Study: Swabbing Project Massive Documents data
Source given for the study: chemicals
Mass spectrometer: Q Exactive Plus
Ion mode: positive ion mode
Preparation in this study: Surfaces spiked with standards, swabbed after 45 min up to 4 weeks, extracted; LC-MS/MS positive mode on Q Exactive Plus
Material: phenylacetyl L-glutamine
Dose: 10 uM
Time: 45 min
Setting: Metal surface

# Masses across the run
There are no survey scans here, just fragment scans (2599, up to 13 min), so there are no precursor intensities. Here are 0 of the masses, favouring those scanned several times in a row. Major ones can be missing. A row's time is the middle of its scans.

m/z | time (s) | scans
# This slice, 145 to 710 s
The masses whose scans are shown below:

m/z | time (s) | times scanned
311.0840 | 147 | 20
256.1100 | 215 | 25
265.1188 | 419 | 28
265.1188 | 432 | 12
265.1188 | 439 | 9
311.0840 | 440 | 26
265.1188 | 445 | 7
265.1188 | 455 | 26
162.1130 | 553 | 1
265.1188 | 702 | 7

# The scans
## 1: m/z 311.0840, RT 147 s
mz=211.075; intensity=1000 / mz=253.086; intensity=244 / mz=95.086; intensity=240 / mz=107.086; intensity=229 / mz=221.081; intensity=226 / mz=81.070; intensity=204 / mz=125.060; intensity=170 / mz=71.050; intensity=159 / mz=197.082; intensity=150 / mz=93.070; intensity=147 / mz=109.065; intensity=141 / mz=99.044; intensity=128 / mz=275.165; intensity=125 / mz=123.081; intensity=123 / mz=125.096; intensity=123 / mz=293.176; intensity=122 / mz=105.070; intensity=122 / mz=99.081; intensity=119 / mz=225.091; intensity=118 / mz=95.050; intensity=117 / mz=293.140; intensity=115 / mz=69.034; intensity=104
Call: Ion formula probably C12H15N4O4S+. A better scan would help confirm this. Confidence 0.60.
Annotated peaks:
69.034: C4H5O+
71.050: C4H7O+
81.070: C6H9+
93.070: C7H9+
95.050: C6H7O+
95.086: C7H11+
99.044: C5H7O2+
99.081: C6H11O+
105.070: C8H9+
107.086: C8H11+
109.065: C7H9O+
123.081: C8H11O+ (C4H4N4O3S lost)
125.060: C7H9O2+ (C5H6N4O2S lost)
125.096: C8H13O+ (C4H2N4O3S lost)

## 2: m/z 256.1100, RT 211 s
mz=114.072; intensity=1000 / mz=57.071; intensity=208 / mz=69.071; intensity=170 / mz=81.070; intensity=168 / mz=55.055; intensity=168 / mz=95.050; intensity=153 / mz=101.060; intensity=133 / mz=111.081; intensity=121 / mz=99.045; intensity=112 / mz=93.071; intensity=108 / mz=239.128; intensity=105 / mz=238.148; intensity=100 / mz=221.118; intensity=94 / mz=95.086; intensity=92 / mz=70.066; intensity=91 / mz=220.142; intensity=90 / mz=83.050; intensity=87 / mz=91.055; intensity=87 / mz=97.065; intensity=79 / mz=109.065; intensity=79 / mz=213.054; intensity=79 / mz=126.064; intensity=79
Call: Ion formula probably C13H19ClNO2+. This spectrum alone may not be enough to confirm it. Confidence 0.53.
Annotated peaks:
55.055: C4H7+
57.071: C4H9+ (C9H10ClNO2 lost)
69.071: C5H9+ (C8H10ClNO2 lost)
70.066: C4H8N+ (C9H11ClO2 lost)
81.070: C6H9+ (C7H10ClNO2 lost)
83.050: C5H7O+ (C8H12ClNO lost)
91.055: C7H7+ (C6H12ClNO2 lost)
93.071: C7H9+ (C6H10ClNO2 lost)
95.050: C6H7O+ (C7H12ClNO lost)
95.086: C7H11+ (C6H8ClNO2 lost)
97.065: C6H9O+ (C7H10ClNO lost)
99.045: C5H7O2+ (C8H12ClN lost)
101.060: C5H9O2+ (C8H10ClN lost)
109.065: C7H9O+ (C6H10ClNO lost)
111.081: C7H11O+ (C6H8ClNO lost)

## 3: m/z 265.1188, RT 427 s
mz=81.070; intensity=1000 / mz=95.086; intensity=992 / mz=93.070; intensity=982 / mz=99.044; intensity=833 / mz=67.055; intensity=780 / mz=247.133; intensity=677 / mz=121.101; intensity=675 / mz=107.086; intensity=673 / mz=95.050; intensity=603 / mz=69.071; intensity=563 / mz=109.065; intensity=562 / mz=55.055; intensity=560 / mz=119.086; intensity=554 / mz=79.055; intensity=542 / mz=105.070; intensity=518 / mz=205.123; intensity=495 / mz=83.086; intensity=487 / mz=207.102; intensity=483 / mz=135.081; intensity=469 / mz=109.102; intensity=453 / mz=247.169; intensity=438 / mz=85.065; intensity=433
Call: Composition C13H17N2O4+; not identified further. Confidence 0.95.
Annotated peaks:
55.055: C4H7+
67.055: C5H7+ (C8H10N2O4 lost)
69.071: C5H9+ (C8H8N2O4 lost)
79.055: C6H7+ (C7H10N2O4 lost)
81.070: C6H9+ (C7H8N2O4 lost)
83.086: C6H11+ (C7H6N2O4 lost)
85.065: C5H9O+ (C8H8N2O3 lost)
93.070: C7H9+ (C6H8N2O4 lost)
95.050: C6H7O+ (C7H10N2O3 lost)
95.086: C7H11+ (C6H6N2O4 lost)
99.044: C5H7O2+ (C8H10N2O2 lost)
105.070: C8H9+ (C5H8N2O4 lost)
107.086: C8H11+ (C5H6N2O4 lost)
109.065: C7H9O+ (C6H8N2O3 lost)
109.102: C8H13+ (C5H4N2O4 lost)
119.086: C9H11+ (C4H6N2O4 lost)
121.101: C9H13+ (C4H4N2O4 lost)
135.081: C9H11O+ (C4H6N2O3 lost)
207.102: C12H15O3+ (CH2N2O lost)

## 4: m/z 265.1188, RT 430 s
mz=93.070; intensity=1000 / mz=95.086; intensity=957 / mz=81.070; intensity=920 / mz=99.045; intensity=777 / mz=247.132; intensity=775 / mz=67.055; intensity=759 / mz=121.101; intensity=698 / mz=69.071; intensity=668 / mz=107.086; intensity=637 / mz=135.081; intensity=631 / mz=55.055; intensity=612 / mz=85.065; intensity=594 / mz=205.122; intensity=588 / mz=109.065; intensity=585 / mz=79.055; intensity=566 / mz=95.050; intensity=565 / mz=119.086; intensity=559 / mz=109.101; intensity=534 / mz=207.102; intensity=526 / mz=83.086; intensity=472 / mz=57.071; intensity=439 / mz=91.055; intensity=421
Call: Composition C13H17N2O4+; not identified further. Confidence 0.95.
Annotated peaks:
55.055: C4H7+
57.071: C4H9+
67.055: C5H7+ (C8H10N2O4 lost)
69.071: C5H9+ (C8H8N2O4 lost)
79.055: C6H7+ (C7H10N2O4 lost)
81.070: C6H9+ (C7H8N2O4 lost)
83.086: C6H11+ (C7H6N2O4 lost)
85.065: C5H9O+ (C8H8N2O3 lost)
91.055: C7H7+ (C6H10N2O4 lost)
93.070: C7H9+ (C6H8N2O4 lost)
95.050: C6H7O+ (C7H10N2O3 lost)
95.086: C7H11+ (C6H6N2O4 lost)
99.045: C5H7O2+ (C8H10N2O2 lost)
107.086: C8H11+ (C5H6N2O4 lost)
109.065: C7H9O+ (C6H8N2O3 lost)
109.101: C8H13+ (C5H4N2O4 lost)
119.086: C9H11+ (C4H6N2O4 lost)
121.101: C9H13+ (C4H4N2O4 lost)
135.081: C9H11O+ (C4H6N2O3 lost)
207.102: C12H15O3+ (CH2N2O lost)

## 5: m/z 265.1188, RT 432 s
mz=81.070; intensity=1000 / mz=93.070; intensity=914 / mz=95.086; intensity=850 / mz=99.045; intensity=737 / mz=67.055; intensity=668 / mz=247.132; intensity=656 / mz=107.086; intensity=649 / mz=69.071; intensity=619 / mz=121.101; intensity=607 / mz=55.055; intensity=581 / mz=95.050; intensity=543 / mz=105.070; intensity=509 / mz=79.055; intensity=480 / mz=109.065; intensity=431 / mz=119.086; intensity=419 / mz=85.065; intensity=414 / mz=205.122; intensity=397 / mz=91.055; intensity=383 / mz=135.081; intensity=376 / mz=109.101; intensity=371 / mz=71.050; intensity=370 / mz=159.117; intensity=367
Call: Composition C13H17N2O4+; not identified further. Confidence 0.95.
Annotated peaks:
55.055: C4H7+
67.055: C5H7+ (C8H10N2O4 lost)
69.071: C5H9+ (C8H8N2O4 lost)
71.050: C4H7O+ (C9H10N2O3 lost)
79.055: C6H7+ (C7H10N2O4 lost)
81.070: C6H9+ (C7H8N2O4 lost)
85.065: C5H9O+ (C8H8N2O3 lost)
91.055: C7H7+ (C6H10N2O4 lost)
93.070: C7H9+ (C6H8N2O4 lost)
95.050: C6H7O+ (C7H10N2O3 lost)
95.086: C7H11+ (C6H6N2O4 lost)
99.045: C5H7O2+ (C8H10N2O2 lost)
105.070: C8H9+ (C5H8N2O4 lost)
107.086: C8H11+ (C5H6N2O4 lost)
109.065: C7H9O+ (C6H8N2O3 lost)
109.101: C8H13+ (C5H4N2O4 lost)
119.086: C9H11+ (C4H6N2O4 lost)
121.101: C9H13+ (C4H4N2O4 lost)
135.081: C9H11O+ (C4H6N2O3 lost)
159.117: C12H15+ (CH2N2O4 lost)

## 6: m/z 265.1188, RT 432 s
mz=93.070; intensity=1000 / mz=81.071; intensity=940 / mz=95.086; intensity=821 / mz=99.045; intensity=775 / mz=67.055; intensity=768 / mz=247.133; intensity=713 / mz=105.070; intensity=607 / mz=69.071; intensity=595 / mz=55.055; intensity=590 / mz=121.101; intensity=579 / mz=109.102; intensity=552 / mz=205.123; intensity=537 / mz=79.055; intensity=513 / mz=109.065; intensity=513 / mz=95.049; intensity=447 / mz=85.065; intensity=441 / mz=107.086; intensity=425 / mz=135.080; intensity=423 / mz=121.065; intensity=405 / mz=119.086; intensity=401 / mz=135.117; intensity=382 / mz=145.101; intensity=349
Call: Composition C13H17N2O4+; not identified further. Confidence 0.95.
Annotated peaks:
55.055: C4H7+
67.055: C5H7+ (C8H10N2O4 lost)
69.071: C5H9+ (C8H8N2O4 lost)
79.055: C6H7+ (C7H10N2O4 lost)
81.071: C6H9+ (C7H8N2O4 lost)
85.065: C5H9O+ (C8H8N2O3 lost)
93.070: C7H9+ (C6H8N2O4 lost)
95.049: C6H7O+ (C7H10N2O3 lost)
95.086: C7H11+ (C6H6N2O4 lost)
99.045: C5H7O2+ (C8H10N2O2 lost)
105.070: C8H9+ (C5H8N2O4 lost)
107.086: C8H11+ (C5H6N2O4 lost)
109.065: C7H9O+ (C6H8N2O3 lost)
109.102: C8H13+ (C5H4N2O4 lost)
119.086: C9H11+ (C4H6N2O4 lost)
121.065: C8H9O+ (C5H8N2O3 lost)
121.101: C9H13+ (C4H4N2O4 lost)
135.080: C9H11O+ (C4H6N2O3 lost)
135.117: C10H15+ (C3H2N2O4 lost)
145.101: C11H13+ (C2H4N2O4 lost)

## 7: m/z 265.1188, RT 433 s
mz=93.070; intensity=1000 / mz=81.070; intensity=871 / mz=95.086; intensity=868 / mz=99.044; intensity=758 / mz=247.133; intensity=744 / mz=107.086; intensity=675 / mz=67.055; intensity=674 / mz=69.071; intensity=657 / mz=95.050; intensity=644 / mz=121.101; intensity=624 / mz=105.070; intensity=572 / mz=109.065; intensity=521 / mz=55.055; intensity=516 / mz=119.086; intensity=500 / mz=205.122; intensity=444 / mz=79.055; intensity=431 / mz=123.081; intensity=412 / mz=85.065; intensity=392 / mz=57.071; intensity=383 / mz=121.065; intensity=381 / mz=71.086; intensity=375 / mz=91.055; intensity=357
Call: Composition C13H17N2O4+; not identified further. Confidence 0.95.
Annotated peaks:
55.055: C4H7+
57.071: C4H9+
67.055: C5H7+ (C8H10N2O4 lost)
69.071: C5H9+ (C8H8N2O4 lost)
71.086: C5H11+ (C8H6N2O4 lost)
79.055: C6H7+ (C7H10N2O4 lost)
81.070: C6H9+ (C7H8N2O4 lost)
85.065: C5H9O+ (C8H8N2O3 lost)
91.055: C7H7+ (C6H10N2O4 lost)
93.070: C7H9+ (C6H8N2O4 lost)
95.050: C6H7O+ (C7H10N2O3 lost)
95.086: C7H11+ (C6H6N2O4 lost)
99.044: C5H7O2+ (C8H10N2O2 lost)
105.070: C8H9+ (C5H8N2O4 lost)
107.086: C8H11+ (C5H6N2O4 lost)
109.065: C7H9O+ (C6H8N2O3 lost)
119.086: C9H11+ (C4H6N2O4 lost)
121.065: C8H9O+ (C5H8N2O3 lost)
121.101: C9H13+ (C4H4N2O4 lost)
123.081: C8H11O+ (C5H6N2O3 lost)

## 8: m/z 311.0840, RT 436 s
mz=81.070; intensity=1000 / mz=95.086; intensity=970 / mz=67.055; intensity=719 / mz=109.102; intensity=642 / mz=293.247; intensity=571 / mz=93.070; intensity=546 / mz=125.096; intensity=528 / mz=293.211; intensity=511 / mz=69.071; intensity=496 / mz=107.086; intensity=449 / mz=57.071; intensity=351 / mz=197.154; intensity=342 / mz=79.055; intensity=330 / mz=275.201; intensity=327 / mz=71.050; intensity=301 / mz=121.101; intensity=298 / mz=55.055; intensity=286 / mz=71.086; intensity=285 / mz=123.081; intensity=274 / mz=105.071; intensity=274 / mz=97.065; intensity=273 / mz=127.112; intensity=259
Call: Small ions: 109.102 C8H13+, 107.086 C8H11+, 105.071 C8H9+, 97.065 C6H9O+, 95.086 C7H11+, 93.070 C7H9+, 81.070 C6H9+, 79.055 C6H7+, 71.086 C5H11+, 71.050 C4H7O+, 69.071 C5H9+, 67.055 C5H7+, 57.071 C4H9+, 55.055 C4H7+. Tentative formulas, best first: C19H16ClO2+, score 0.43; C18H16O3P+, score 0.38. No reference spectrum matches.

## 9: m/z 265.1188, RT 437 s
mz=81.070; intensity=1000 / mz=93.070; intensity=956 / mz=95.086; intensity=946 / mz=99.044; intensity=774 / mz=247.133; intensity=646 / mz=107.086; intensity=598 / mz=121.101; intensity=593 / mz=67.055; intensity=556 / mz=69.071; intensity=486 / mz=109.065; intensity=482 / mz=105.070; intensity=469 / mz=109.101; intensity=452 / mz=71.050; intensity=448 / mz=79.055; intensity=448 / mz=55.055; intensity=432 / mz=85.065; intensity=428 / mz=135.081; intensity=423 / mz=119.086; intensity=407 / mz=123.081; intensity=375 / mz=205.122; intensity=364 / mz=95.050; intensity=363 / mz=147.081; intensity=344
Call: Composition C13H17N2O4+; not identified further. Confidence 0.95.
Annotated peaks:
55.055: C4H7+
67.055: C5H7+ (C8H10N2O4 lost)
69.071: C5H9+ (C8H8N2O4 lost)
71.050: C4H7O+ (C9H10N2O3 lost)
79.055: C6H7+ (C7H10N2O4 lost)
81.070: C6H9+ (C7H8N2O4 lost)
85.065: C5H9O+ (C8H8N2O3 lost)
93.070: C7H9+ (C6H8N2O4 lost)
95.050: C6H7O+ (C7H10N2O3 lost)
95.086: C7H11+ (C6H6N2O4 lost)
99.044: C5H7O2+ (C8H10N2O2 lost)
105.070: C8H9+ (C5H8N2O4 lost)
107.086: C8H11+ (C5H6N2O4 lost)
109.065: C7H9O+ (C6H8N2O3 lost)
109.101: C8H13+ (C5H4N2O4 lost)
119.086: C9H11+ (C4H6N2O4 lost)
121.101: C9H13+ (C4H4N2O4 lost)
123.081: C8H11O+ (C5H6N2O3 lost)
135.081: C9H11O+ (C4H6N2O3 lost)
147.081: C10H11O+ (C3H6N2O3 lost)

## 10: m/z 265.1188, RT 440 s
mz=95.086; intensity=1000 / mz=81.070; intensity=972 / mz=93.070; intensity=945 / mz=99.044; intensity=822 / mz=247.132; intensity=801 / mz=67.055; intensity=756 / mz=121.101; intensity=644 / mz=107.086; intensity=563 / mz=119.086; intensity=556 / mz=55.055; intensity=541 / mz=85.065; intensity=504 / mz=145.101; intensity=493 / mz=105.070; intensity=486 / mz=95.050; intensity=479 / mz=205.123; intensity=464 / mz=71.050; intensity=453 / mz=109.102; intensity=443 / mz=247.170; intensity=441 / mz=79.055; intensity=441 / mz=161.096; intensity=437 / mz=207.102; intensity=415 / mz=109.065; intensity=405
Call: Composition C13H17N2O4+; not identified further. Confidence 0.95.
Annotated peaks:
55.055: C4H7+
67.055: C5H7+ (C8H10N2O4 lost)
71.050: C4H7O+ (C9H10N2O3 lost)
79.055: C6H7+ (C7H10N2O4 lost)
81.070: C6H9+ (C7H8N2O4 lost)
85.065: C5H9O+ (C8H8N2O3 lost)
93.070: C7H9+ (C6H8N2O4 lost)
95.050: C6H7O+ (C7H10N2O3 lost)
95.086: C7H11+ (C6H6N2O4 lost)
99.044: C5H7O2+ (C8H10N2O2 lost)
105.070: C8H9+ (C5H8N2O4 lost)
107.086: C8H11+ (C5H6N2O4 lost)
109.065: C7H9O+ (C6H8N2O3 lost)
109.102: C8H13+ (C5H4N2O4 lost)
119.086: C9H11+ (C4H6N2O4 lost)
121.101: C9H13+ (C4H4N2O4 lost)
145.101: C11H13+ (C2H4N2O4 lost)
161.096: C11H13O+ (C2H4N2O3 lost)
207.102: C12H15O3+ (CH2N2O lost)

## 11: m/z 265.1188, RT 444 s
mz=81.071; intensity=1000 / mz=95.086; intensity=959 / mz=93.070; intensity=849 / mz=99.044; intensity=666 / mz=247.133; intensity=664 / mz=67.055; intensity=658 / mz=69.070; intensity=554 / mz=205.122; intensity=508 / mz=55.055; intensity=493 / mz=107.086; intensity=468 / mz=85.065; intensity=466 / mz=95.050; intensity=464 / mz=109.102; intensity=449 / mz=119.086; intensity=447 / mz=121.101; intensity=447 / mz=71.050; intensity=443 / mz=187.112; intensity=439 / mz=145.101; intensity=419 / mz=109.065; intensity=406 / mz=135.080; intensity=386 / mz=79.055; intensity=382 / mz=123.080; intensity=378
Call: Composition C13H17N2O4+; not identified further. Confidence 0.95.
Annotated peaks:
55.055: C4H7+
67.055: C5H7+ (C8H10N2O4 lost)
69.070: C5H9+ (C8H8N2O4 lost)
71.050: C4H7O+ (C9H10N2O3 lost)
79.055: C6H7+ (C7H10N2O4 lost)
81.071: C6H9+ (C7H8N2O4 lost)
85.065: C5H9O+ (C8H8N2O3 lost)
93.070: C7H9+ (C6H8N2O4 lost)
95.050: C6H7O+ (C7H10N2O3 lost)
95.086: C7H11+ (C6H6N2O4 lost)
99.044: C5H7O2+ (C8H10N2O2 lost)
107.086: C8H11+ (C5H6N2O4 lost)
109.065: C7H9O+ (C6H8N2O3 lost)
109.102: C8H13+ (C5H4N2O4 lost)
119.086: C9H11+ (C4H6N2O4 lost)
121.101: C9H13+ (C4H4N2O4 lost)
123.080: C8H11O+ (C5H6N2O3 lost)
135.080: C9H11O+ (C4H6N2O3 lost)
145.101: C11H13+ (C2H4N2O4 lost)

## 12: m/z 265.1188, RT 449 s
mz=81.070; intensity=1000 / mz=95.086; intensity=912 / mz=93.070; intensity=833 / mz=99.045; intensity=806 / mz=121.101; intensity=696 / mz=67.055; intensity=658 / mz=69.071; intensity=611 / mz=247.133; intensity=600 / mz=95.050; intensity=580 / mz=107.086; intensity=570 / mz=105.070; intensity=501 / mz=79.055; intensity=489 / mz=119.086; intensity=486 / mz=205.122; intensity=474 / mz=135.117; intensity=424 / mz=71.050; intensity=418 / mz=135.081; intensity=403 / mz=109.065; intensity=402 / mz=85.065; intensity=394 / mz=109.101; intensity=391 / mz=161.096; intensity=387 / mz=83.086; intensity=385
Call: Composition C13H17N2O4+; not identified further. Confidence 0.95.
Annotated peaks:
67.055: C5H7+ (C8H10N2O4 lost)
69.071: C5H9+ (C8H8N2O4 lost)
71.050: C4H7O+ (C9H10N2O3 lost)
79.055: C6H7+ (C7H10N2O4 lost)
81.070: C6H9+ (C7H8N2O4 lost)
83.086: C6H11+ (C7H6N2O4 lost)
85.065: C5H9O+ (C8H8N2O3 lost)
93.070: C7H9+ (C6H8N2O4 lost)
95.050: C6H7O+ (C7H10N2O3 lost)
95.086: C7H11+ (C6H6N2O4 lost)
99.045: C5H7O2+ (C8H10N2O2 lost)
105.070: C8H9+ (C5H8N2O4 lost)
107.086: C8H11+ (C5H6N2O4 lost)
109.065: C7H9O+ (C6H8N2O3 lost)
109.101: C8H13+ (C5H4N2O4 lost)
119.086: C9H11+ (C4H6N2O4 lost)
121.101: C9H13+ (C4H4N2O4 lost)
135.081: C9H11O+ (C4H6N2O3 lost)
135.117: C10H15+ (C3H2N2O4 lost)
161.096: C11H13O+ (C2H4N2O3 lost)

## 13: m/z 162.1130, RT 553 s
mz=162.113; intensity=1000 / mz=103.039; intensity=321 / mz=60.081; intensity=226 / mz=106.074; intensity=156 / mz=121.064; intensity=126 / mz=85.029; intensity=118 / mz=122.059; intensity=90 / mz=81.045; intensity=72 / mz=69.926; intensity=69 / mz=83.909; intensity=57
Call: Composition C7H16NO3+; not identified further. Confidence 1.00.
Annotated peaks:
60.081: C3H10N+ (C4H6O3 lost)
85.029: C4H5O2+
103.039: C4H7O3+ (C3H9N lost)
162.113: C7H16NO3+ precursor

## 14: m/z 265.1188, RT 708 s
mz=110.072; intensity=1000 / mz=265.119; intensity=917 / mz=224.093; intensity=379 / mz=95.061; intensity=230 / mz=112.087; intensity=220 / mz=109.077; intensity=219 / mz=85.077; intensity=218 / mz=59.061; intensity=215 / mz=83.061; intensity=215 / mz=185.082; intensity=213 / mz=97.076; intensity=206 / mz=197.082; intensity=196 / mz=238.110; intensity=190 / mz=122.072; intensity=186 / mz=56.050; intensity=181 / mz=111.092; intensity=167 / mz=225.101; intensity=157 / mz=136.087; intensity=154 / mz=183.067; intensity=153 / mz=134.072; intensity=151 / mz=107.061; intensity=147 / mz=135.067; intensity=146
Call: Level 4: C13H16N2O4 | [M+H]+.
Annotated peaks:
56.050: C3H6N+
59.061: C2H7N2+
83.061: C4H7N2+ (C9H10O4 lost)
85.077: C4H9N2+ (C9H8O4 lost)
95.061: C5H7N2+ (C8H10O4 lost)
97.076: C5H9N2+ (C8H8O4 lost)
107.061: C6H7N2+ (C7H10O4 lost)
109.077: C6H9N2+ (C7H8O4 lost)
111.092: C6H11N2+ (C7H6O4 lost)
122.072: C8H10O+•
135.067: C8H9NO+•
183.067: C12H9NO+•
185.082: C9H13O4+ (C4H4N2 lost)
197.082: C10H13O4+ (C3H4N2 lost)
224.093: C11H14NO4+ (C2H3N lost)
225.101: C11H15NO4+•
265.119: C13H17N2O4+ precursor

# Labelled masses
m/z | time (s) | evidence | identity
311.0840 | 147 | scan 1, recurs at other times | tentatively C12H15N4O4S+ (perhaps background, or a peak's tail)
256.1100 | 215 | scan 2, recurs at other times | tentatively C13H19ClNO2+ (perhaps background, or a peak's tail)
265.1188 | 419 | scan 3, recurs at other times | C13H17N2O4+ (perhaps background, or a peak's tail)
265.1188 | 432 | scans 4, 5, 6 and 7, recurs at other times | C13H17N2O4+ (perhaps background, or a peak's tail)
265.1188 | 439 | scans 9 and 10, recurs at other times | C13H17N2O4+ (perhaps background, or a peak's tail)
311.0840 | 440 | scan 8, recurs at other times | unassigned (perhaps background, or a peak's tail)
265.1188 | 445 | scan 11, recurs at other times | C13H17N2O4+ (perhaps background, or a peak's tail)
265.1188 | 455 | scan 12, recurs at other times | C13H17N2O4+ (perhaps background, or a peak's tail)
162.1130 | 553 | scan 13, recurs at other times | C7H16NO3+ (perhaps background, or a peak's tail)
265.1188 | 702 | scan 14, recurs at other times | probably C13H16N2O4 [M+H]+ (perhaps background, or a peak's tail)